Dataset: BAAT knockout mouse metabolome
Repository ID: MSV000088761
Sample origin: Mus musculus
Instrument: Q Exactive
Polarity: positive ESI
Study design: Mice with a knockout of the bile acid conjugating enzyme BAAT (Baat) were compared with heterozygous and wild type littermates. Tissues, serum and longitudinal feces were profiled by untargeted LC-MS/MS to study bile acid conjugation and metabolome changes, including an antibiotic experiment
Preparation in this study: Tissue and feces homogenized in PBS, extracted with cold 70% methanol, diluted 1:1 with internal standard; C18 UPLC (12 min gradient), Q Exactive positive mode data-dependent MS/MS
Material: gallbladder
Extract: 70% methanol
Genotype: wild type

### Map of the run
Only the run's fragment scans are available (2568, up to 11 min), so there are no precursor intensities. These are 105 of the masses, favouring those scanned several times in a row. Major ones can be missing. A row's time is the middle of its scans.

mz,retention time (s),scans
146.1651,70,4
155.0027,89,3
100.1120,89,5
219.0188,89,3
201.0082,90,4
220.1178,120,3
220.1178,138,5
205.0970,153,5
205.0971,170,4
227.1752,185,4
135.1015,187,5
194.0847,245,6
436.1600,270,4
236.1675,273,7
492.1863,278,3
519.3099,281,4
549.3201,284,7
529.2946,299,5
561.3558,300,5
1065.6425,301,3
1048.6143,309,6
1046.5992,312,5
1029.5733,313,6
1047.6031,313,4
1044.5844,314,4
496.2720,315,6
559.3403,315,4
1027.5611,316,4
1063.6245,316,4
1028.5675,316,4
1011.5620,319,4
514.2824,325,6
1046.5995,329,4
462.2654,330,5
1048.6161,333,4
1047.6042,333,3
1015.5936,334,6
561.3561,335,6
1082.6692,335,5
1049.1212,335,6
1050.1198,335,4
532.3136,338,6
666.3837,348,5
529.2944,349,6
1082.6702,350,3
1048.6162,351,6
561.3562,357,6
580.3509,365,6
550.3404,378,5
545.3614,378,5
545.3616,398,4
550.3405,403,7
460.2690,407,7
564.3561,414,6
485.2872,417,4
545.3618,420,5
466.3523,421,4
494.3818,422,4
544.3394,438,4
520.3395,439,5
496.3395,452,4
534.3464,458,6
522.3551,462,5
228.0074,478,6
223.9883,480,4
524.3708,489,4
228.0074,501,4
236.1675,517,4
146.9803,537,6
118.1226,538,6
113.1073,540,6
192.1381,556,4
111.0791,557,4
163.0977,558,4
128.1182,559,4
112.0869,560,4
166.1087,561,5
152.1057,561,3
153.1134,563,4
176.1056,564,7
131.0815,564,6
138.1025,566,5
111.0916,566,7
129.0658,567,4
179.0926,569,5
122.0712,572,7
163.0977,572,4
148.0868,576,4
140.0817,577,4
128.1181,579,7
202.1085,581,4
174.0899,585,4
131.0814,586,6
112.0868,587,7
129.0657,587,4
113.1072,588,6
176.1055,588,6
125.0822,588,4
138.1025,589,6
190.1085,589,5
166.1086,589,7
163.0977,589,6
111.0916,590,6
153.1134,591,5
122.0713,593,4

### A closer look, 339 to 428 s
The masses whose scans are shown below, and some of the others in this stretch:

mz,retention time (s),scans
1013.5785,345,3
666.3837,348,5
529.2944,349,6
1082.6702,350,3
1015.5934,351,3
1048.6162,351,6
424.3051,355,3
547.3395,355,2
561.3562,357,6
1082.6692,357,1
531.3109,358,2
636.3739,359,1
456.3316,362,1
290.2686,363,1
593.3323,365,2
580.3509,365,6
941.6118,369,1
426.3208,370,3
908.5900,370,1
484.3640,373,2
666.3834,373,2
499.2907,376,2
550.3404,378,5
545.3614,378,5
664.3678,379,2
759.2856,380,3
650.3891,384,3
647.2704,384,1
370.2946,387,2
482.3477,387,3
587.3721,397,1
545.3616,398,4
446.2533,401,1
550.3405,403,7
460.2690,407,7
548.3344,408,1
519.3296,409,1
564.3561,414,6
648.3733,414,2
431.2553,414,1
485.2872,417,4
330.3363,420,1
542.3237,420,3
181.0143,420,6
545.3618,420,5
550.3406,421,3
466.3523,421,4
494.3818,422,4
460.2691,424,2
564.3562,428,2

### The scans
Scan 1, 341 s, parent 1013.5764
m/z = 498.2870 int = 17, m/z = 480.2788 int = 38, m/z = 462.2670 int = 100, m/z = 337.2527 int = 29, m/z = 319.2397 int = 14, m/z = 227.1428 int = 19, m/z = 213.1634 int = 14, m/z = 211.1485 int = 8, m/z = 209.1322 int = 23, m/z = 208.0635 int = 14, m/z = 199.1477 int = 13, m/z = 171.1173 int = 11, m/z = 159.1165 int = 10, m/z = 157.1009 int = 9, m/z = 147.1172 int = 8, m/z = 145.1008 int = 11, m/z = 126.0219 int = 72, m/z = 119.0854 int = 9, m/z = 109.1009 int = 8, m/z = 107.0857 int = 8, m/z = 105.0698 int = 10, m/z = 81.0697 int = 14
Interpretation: Best ion formula, uncertain: C52H89N2O13S2+. This ion alone may not settle the call. Confidence 0.86.
Annotated peaks: 81.0697 C6H9+; 105.0698 C8H9+; 107.0857 C8H11+; 109.1009 C8H13+; 119.0854 C9H11+; 126.0219 C2H8NO3S+; 145.1008 C11H13+; 147.1172 C11H15+; 157.1009 C12H13+; 159.1165 C12H15+; 171.1173 C13H15+; 199.1477 C15H19+; 208.0635 C7H14NO4S+; 211.1485 C16H19+; 213.1634 C16H21+; 227.1428 C16H19O+; 462.2670 C26H40NO4S+

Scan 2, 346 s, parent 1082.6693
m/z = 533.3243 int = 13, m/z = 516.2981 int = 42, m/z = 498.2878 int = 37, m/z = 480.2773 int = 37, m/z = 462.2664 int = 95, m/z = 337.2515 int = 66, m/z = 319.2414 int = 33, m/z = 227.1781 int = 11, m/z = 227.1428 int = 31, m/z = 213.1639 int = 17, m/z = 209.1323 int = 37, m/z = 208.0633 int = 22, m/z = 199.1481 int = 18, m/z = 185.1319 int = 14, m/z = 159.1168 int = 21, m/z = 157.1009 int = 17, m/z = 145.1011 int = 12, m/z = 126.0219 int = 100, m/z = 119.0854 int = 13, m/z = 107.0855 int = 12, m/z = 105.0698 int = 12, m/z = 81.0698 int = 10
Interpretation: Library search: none. No confident formula. By mass alone: 159.1168 C12H15+, 157.1009 C12H13+, 145.1011 C11H13+, 119.0854 C9H11+, 107.0855 C8H11+, 105.0698 C8H9+, 81.0698 C6H9+.

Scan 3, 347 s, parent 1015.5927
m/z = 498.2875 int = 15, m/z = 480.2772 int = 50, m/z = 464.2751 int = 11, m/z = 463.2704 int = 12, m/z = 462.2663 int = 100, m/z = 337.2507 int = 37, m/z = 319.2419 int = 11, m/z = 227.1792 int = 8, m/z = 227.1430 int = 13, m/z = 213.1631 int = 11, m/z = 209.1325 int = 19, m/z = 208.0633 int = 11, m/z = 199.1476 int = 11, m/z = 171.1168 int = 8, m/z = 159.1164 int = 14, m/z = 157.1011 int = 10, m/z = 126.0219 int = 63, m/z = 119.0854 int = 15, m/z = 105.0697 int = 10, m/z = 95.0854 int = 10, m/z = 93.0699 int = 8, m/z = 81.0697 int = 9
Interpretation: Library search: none. No confident formula. By mass alone: 171.1168 C13H15+, 159.1164 C12H15+, 157.1011 C12H13+, 119.0854 C9H11+, 105.0697 C8H9+, 95.0854 C7H11+, 93.0699 C7H9+, 81.0697 C6H9+.

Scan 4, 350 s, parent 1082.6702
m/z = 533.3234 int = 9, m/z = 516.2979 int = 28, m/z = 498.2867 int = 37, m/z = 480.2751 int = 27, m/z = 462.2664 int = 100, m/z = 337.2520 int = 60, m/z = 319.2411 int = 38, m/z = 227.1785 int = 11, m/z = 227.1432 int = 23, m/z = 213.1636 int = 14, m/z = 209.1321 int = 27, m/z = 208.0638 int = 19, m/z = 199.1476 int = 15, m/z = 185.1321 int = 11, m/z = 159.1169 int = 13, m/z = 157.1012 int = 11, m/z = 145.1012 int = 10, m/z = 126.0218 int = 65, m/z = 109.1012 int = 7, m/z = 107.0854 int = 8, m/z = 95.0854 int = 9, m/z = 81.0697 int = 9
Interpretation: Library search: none. No confident formula. By mass alone: 159.1169 C12H15+, 157.1012 C12H13+, 145.1012 C11H13+, 109.1012 C8H13+, 107.0854 C8H11+, 95.0854 C7H11+, 81.0697 C6H9+.

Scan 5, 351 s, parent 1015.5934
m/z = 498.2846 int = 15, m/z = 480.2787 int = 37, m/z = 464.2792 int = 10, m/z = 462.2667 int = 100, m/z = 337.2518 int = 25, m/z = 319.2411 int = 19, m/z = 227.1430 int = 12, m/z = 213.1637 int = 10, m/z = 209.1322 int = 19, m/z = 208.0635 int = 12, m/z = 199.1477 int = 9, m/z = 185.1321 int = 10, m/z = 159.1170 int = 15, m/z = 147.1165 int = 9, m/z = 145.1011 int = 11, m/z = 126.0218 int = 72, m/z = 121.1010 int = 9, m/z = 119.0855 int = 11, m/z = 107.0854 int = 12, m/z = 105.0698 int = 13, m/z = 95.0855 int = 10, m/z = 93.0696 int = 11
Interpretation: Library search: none. No confident formula. By mass alone: 159.1170 C12H15+, 147.1165 C11H15+, 145.1011 C11H13+, 121.1010 C9H13+, 119.0855 C9H11+, 107.0854 C8H11+, 105.0698 C8H9+, 95.0855 C7H11+, 93.0696 C7H9+.

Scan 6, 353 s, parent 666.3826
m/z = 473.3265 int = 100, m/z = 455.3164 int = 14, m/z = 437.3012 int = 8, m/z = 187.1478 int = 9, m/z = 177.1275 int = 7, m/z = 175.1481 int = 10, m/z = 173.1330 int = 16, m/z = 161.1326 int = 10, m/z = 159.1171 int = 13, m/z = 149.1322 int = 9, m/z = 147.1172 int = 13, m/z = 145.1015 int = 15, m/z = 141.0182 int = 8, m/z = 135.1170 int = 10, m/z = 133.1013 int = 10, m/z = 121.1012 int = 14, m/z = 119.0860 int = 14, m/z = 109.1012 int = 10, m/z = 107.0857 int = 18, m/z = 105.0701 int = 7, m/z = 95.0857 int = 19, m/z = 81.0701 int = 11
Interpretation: Likely formula C35H52O11 ([M+NH4]+, ion C35H56NO11+). Confidence 0.83.
Annotated peaks: 81.0701 C6H9+; 95.0857 C7H11+; 105.0701 C8H9+; 107.0857 C8H11+; 109.1012 C8H13+; 119.0860 C9H11+; 121.1012 C9H13+; 133.1013 C10H13+; 135.1170 C10H15+; 141.0182 C6H5O4+; 145.1015 C11H13+; 147.1172 C11H15+; 149.1322 C11H17+; 159.1171 C12H15+; 161.1326 C12H17+; 173.1330 C13H17+; 175.1481 C13H19+; 177.1275 C12H17O+; 187.1478 C14H19+; 455.3164 C29H43O4+; 473.3265 C29H45O5+

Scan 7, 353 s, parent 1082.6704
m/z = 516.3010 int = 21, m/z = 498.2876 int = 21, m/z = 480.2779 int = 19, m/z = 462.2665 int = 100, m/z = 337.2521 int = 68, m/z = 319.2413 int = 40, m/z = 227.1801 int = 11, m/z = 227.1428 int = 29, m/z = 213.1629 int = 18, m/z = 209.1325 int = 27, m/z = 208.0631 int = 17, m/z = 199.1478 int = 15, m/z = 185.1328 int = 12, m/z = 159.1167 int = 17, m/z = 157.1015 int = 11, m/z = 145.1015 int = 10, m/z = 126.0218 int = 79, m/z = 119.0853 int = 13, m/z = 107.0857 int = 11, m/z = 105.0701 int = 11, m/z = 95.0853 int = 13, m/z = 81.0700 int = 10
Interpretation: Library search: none. No confident formula. By mass alone: 159.1167 C12H15+, 157.1015 C12H13+, 145.1015 C11H13+, 119.0853 C9H11+, 107.0857 C8H11+, 105.0701 C8H9+, 95.0853 C7H11+, 81.0700 C6H9+.

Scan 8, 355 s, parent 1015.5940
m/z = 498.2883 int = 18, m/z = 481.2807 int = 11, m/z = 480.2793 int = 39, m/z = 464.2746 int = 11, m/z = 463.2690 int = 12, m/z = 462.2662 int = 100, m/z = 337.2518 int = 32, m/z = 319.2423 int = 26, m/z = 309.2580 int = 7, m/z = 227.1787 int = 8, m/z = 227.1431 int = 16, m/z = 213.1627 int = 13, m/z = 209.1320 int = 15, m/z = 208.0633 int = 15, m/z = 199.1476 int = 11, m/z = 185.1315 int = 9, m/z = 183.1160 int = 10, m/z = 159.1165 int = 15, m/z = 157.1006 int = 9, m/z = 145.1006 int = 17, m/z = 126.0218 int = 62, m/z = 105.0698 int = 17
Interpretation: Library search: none. No confident formula. By mass alone: 159.1165 C12H15+, 157.1006 C12H13+, 145.1006 C11H13+, 105.0698 C8H9+.

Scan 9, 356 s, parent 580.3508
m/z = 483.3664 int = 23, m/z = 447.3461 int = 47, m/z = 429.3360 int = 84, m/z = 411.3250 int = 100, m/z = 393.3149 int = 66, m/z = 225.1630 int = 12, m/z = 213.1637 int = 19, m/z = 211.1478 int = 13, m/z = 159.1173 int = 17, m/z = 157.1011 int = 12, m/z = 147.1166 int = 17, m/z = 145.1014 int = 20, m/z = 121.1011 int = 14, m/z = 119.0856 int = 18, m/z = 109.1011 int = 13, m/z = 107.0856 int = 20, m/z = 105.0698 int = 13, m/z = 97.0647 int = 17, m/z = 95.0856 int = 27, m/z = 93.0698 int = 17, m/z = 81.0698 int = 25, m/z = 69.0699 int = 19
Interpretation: Likely formula C28H50O9S ([M+NH4]+, ion C28H54NO9S+). Confidence 0.92.
Annotated peaks: 69.0699 C5H9+; 81.0698 C6H9+; 93.0698 C7H9+; 95.0856 C7H11+; 97.0647 C6H9O+; 105.0698 C8H9+; 107.0856 C8H11+; 109.1011 C8H13+; 119.0856 C9H11+; 121.1011 C9H13+; 145.1014 C11H13+; 147.1166 C11H15+; 157.1011 C12H13+; 159.1173 C12H15+; 211.1478 C16H19+; 213.1637 C16H21+; 225.1630 C17H21+; 483.3664 C28H51O6+ (loss of H3NO3S)

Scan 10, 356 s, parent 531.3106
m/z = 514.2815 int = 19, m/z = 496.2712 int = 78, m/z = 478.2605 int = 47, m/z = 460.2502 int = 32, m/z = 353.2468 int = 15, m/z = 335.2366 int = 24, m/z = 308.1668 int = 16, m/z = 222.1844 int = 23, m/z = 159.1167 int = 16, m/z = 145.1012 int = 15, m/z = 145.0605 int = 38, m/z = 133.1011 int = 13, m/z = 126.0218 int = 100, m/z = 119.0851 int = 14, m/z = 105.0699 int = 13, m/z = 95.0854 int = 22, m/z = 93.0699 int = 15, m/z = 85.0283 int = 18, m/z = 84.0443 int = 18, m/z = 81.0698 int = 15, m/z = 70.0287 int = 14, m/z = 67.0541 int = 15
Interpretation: Likely formula C26H43NO7S ([M+NH4]+, ion C26H47N2O7S+). This scan alone may not settle the call. Confidence 0.78.
Chance of each structure for C26H43NO7S [M+NH4]+: CC(CCC(=O)NCCS(=O)(=O)O)C1CCC2C3C(=O)C(O)C4CC(O)CCC4(C)C3CCC12C (in silico) 0.10; 7-oxo-taurodeoxycholate, CC(CCC(=O)NCCS(=O)(=O)O)C1CCC2C3C(=O)CC4CC(O)CCC4(C)C3CC(O)C12C 0.10; not listed 0.80
Annotated peaks: 67.0541 C5H7+; 70.0287 C3H4NO+; 81.0698 C6H9+; 84.0443 C4H6NO+; 85.0283 C4H5O2+; 93.0699 C7H9+; 95.0854 C7H11+; 105.0699 C8H9+; 119.0851 C9H11+; 126.0218 C2H8NO3S+; 133.1011 C10H13+; 145.0605 C5H9N2O3+; 145.1012 C11H13+; 159.1167 C12H15+; 222.1844 C14H24NO+; 308.1668 C17H26NO2S+; 460.2502 C26H38NO4S+; 478.2605 C26H40NO5S+ (loss of 2 H2O + NH3); 496.2712 C26H42NO6S+ (loss of H2O + NH3); 514.2815 C26H44NO7S+ (loss of NH3)

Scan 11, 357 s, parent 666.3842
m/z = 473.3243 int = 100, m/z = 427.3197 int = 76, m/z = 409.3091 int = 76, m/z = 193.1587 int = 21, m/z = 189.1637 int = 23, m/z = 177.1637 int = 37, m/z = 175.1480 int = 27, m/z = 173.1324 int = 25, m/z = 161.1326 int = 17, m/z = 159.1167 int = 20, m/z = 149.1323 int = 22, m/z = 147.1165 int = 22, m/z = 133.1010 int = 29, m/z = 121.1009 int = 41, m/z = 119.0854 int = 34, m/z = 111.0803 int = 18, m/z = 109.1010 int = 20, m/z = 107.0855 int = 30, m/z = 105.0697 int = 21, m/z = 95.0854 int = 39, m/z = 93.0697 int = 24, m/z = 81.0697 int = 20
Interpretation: Likely formula C35H52O11 ([M+NH4]+, ion C35H56NO11+). Confidence 0.86.
Annotated peaks: 81.0697 C6H9+; 93.0697 C7H9+; 95.0854 C7H11+; 105.0697 C8H9+; 107.0855 C8H11+; 109.1010 C8H13+; 111.0803 C7H11O+; 119.0854 C9H11+; 121.1009 C9H13+; 133.1010 C10H13+; 147.1165 C11H15+; 149.1323 C11H17+; 159.1167 C12H15+; 161.1326 C12H17+; 173.1324 C13H17+; 175.1480 C13H19+; 177.1637 C13H21+; 189.1637 C14H21+; 193.1587 C13H21O+; 409.3091 C28H41O2+; 427.3197 C28H43O3+; 473.3243 C29H45O5+

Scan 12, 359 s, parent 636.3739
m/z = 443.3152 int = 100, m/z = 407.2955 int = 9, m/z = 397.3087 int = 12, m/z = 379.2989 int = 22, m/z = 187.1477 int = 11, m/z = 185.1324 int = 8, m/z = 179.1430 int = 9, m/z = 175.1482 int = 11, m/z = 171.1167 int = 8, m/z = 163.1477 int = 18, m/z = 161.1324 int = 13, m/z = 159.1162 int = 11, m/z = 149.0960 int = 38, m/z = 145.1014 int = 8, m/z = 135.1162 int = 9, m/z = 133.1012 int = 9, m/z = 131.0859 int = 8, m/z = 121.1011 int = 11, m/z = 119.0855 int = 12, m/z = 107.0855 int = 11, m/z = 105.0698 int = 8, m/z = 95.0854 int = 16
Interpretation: Best ion formula, uncertain: C34H54NO10+. Confidence 0.70.
Annotated peaks: 95.0854 C7H11+; 105.0698 C8H9+; 107.0855 C8H11+; 119.0855 C9H11+; 121.1011 C9H13+; 131.0859 C10H11+; 133.1012 C10H13+; 135.1162 C10H15+; 145.1014 C11H13+; 149.0960 C10H13O+; 159.1162 C12H15+; 161.1324 C12H17+; 163.1477 C12H19+; 171.1167 C13H15+; 175.1482 C13H19+; 179.1430 C12H19O+; 185.1324 C14H17+; 187.1477 C14H19+; 379.2989 C27H39O+; 397.3087 C27H41O2+; 407.2955 C28H39O2+; 443.3152 C28H43O4+

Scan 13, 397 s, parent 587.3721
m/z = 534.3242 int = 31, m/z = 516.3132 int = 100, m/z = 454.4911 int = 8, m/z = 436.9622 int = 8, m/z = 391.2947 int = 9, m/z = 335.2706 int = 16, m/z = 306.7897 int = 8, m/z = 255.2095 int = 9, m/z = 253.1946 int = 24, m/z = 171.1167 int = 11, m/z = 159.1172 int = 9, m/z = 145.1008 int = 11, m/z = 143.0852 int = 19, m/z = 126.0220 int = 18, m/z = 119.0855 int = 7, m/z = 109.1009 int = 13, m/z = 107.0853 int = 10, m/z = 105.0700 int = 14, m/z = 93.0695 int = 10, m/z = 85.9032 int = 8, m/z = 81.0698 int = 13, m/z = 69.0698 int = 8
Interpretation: Likely formula C30H51NO7S ([M+NH4]+, ion C30H55N2O7S+). Confidence 0.92.
Annotated peaks: 69.0698 C5H9+; 81.0698 C6H9+; 93.0695 C7H9+; 105.0700 C8H9+; 107.0853 C8H11+; 109.1009 C8H13+; 119.0855 C9H11+; 126.0220 C2H8NO3S+; 143.0852 C11H11+; 145.1008 C11H13+; 159.1172 C12H15+; 171.1167 C13H15+; 253.1946 C19H25+; 255.2095 C19H27+; 391.2947 C23H39N2O3+; 516.3132 C30H46NO4S+; 534.3242 C30H48NO5S+ (loss of 2 H2O + NH3)

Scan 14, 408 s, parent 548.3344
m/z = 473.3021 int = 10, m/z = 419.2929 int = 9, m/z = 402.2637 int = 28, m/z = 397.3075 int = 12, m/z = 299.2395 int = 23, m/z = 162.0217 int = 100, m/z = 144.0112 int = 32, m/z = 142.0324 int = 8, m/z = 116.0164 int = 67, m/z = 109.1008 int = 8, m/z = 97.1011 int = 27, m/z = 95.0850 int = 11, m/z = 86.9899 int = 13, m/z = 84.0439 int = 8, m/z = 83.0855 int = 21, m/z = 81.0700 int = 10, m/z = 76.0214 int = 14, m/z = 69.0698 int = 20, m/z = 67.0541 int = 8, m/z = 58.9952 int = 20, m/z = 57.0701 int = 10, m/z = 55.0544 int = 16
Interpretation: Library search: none. No confident formula. By mass alone: 109.1008 C8H13+, 97.1011 C7H13+, 95.0850 C7H11+, 84.0439 C4H6NO+, 83.0855 C6H11+, 81.0700 C6H9+, 69.0698 C5H9+, 67.0541 C5H7+, 57.0701 C4H9+, 55.0544 C4H7+.

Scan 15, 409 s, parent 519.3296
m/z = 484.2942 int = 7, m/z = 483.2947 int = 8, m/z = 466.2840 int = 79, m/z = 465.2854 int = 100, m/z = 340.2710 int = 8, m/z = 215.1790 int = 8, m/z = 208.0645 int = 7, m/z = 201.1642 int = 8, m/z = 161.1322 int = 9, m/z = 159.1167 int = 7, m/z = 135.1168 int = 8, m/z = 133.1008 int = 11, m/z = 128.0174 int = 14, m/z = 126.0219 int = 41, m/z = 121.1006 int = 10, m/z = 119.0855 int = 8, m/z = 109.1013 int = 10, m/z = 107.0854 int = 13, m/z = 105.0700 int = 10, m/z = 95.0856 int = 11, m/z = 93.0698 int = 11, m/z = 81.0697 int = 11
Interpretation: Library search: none. No confident formula. By mass alone: 161.1322 C12H17+, 159.1167 C12H15+, 135.1168 C10H15+, 133.1008 C10H13+, 121.1006 C9H13+, 119.0855 C9H11+, 109.1013 C8H13+, 107.0854 C8H11+, 105.0700 C8H9+, 95.0856 C7H11+, 93.0698 C7H9+, 81.0697 C6H9+.

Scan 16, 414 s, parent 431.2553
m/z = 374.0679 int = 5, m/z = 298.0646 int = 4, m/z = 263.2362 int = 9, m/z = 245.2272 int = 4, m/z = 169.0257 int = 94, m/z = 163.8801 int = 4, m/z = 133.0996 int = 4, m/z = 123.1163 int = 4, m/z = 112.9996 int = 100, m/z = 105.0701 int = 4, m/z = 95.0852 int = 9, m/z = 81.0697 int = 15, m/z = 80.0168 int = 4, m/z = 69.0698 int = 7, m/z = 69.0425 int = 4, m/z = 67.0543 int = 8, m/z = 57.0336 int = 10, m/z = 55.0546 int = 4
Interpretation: [M+K]+ of C24H40O4; a weak lead is Hyodeoxycholic acid, CC(CCC(=O)O)C1CCC2C3CC(O)C4CC(O)CCC4(C)C3CCC12C or something close to it. This ion alone may not settle the call. Confidence 0.60.
Annotated peaks: 55.0546 C4H7+; 57.0336 C3H5O+; 67.0543 C5H7+; 69.0698 C5H9+; 81.0697 C6H9+; 95.0852 C7H11+; 105.0701 C8H9+; 112.9996 C3H6KO2+; 123.1163 C9H15+; 169.0257 C6H10KO3+; 263.2362 C18H31O+

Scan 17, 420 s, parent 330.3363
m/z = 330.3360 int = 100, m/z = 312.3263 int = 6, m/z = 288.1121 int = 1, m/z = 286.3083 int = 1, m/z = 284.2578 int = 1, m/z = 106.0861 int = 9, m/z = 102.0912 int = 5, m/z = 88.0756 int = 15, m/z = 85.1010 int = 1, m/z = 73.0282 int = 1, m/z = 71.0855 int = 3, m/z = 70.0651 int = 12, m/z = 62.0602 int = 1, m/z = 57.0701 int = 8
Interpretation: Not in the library, but it fragments like Lauryldiethanolamine (CCCCCCCCCCCCN(CCO)CCO) offset by +56.0626 = +C4H8. Ion C20H44NO2+, neutral C20H43NO2. Probably C4H8 more (longer chain); the site is not known.
Annotated peaks: 57.0701 C4H9+; 62.0602 C2H8NO+; 70.0651 C4H8N+; 71.0855 C5H11+; 85.1010 C6H13+; 88.0756 C4H10NO+; 102.0912 C5H12NO+; 106.0861 C4H12NO2+; 312.3263 C20H42NO+ (loss of H2O); 330.3360 C20H44NO2+ (precursor)

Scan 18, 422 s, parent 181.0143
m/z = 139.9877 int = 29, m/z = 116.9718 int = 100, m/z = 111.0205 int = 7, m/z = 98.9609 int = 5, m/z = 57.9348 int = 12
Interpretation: Likely inorganic or metal-containing ion. Confidence 0.80.

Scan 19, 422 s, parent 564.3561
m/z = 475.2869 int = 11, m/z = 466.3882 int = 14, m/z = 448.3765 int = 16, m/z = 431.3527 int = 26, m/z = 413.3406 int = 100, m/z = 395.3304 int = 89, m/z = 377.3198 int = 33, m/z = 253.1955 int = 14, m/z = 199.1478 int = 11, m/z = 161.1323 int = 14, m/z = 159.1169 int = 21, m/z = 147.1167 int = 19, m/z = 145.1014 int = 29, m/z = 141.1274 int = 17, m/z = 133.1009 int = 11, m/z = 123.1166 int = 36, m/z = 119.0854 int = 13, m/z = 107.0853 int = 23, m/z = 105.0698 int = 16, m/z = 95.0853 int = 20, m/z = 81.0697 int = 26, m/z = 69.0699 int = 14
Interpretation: Likely formula C28H50O8S ([M+NH4]+, ion C28H54NO8S+). Confidence 0.84. Class: Steroids and steroid derivatives.
Chance of each structure for C28H50O8S [M+NH4]+: CC(CCC(C)(O)C(C)(C)OS(=O)(=O)O)C1CCC2C3C(O)CC4CC(O)CCC4(C)C3CC(O)C12C (in silico) 0.13; not listed 0.87
Annotated peaks: 69.0699 C5H9+; 81.0697 C6H9+; 95.0853 C7H11+; 105.0698 C8H9+; 107.0853 C8H11+; 119.0854 C9H11+; 123.1166 C9H15+; 133.1009 C10H13+; 141.1274 C9H17O+; 145.1014 C11H13+; 147.1167 C11H15+; 159.1169 C12H15+; 161.1323 C12H17+; 199.1478 C15H19+; 253.1955 C19H25+; 466.3882 C28H52NO4+ (loss of H2O4S); 475.2869 C28H43O4S+

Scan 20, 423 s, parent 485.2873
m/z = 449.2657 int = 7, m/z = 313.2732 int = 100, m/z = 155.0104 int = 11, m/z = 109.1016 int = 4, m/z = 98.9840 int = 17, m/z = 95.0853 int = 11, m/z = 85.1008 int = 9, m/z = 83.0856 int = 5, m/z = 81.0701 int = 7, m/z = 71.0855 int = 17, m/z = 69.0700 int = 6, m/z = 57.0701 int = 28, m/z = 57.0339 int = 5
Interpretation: A weak lead: LPG 16:0, C22H45O9P, [M+H]+. Confidence 0.67.
Annotated peaks: 57.0339 C3H5O+; 57.0701 C4H9+; 69.0700 C5H9+; 71.0855 C5H11+; 81.0701 C6H9+; 83.0856 C6H11+; 85.1008 C6H13+; 95.0853 C7H11+; 98.9840 H4O4P+; 109.1016 C8H13+; 155.0104 C3H8O5P+; 313.2732 C19H37O3+; 449.2657 C22H42O7P+ (loss of 2 H2O)

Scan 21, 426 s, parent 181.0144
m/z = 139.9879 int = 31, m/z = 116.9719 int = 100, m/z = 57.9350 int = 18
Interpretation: Likely inorganic or metal-containing ion. Confidence 0.80.

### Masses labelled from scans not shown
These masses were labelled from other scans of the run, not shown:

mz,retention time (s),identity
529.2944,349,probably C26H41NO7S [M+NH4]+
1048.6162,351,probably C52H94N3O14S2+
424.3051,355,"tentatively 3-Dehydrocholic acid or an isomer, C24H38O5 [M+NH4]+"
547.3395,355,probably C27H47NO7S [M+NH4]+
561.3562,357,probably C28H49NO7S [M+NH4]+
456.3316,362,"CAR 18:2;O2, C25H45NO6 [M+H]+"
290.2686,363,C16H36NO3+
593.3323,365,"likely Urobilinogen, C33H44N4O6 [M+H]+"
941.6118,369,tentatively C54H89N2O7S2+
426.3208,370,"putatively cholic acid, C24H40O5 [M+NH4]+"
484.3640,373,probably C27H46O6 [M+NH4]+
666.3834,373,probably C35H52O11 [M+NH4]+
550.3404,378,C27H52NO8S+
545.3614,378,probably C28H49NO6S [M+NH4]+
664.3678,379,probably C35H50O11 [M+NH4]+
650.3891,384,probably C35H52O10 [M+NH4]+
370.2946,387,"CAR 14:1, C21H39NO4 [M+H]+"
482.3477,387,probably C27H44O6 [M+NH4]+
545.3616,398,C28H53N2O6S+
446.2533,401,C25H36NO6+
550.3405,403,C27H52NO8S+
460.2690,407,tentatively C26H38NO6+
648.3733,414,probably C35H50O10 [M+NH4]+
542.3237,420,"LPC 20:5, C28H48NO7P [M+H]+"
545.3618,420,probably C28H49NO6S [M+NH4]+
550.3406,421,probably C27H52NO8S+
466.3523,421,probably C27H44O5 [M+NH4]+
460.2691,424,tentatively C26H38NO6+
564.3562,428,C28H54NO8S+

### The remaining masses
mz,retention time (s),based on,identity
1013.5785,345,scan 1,tentatively C52H89N2O13S2+
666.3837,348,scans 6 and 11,probably C35H52O11 [M+NH4]+
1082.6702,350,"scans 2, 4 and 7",unknown
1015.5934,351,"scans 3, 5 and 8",unknown
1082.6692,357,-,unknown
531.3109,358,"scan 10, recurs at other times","probably C26H43NO7S [M+NH4]+ (perhaps background, or a peak's tail)"
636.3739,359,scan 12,tentatively C34H54NO10+
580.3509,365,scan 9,probably C28H50O9S [M+NH4]+
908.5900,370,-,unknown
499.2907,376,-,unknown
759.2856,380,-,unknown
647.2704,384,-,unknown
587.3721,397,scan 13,probably C30H51NO7S [M+NH4]+
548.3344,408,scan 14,unknown
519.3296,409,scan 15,unknown
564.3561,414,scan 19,probably C28H50O8S [M+NH4]+
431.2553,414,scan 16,"tentatively Hyodeoxycholic acid or an isomer, C24H40O4 [M+K]+"
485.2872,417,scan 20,"tentatively LPG 16:0, C22H45O9P [M+H]+"
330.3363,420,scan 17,C20H44NO2+
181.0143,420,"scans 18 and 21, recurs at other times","probably an inorganic or metal-containing ion (perhaps background, or a peak's tail)"
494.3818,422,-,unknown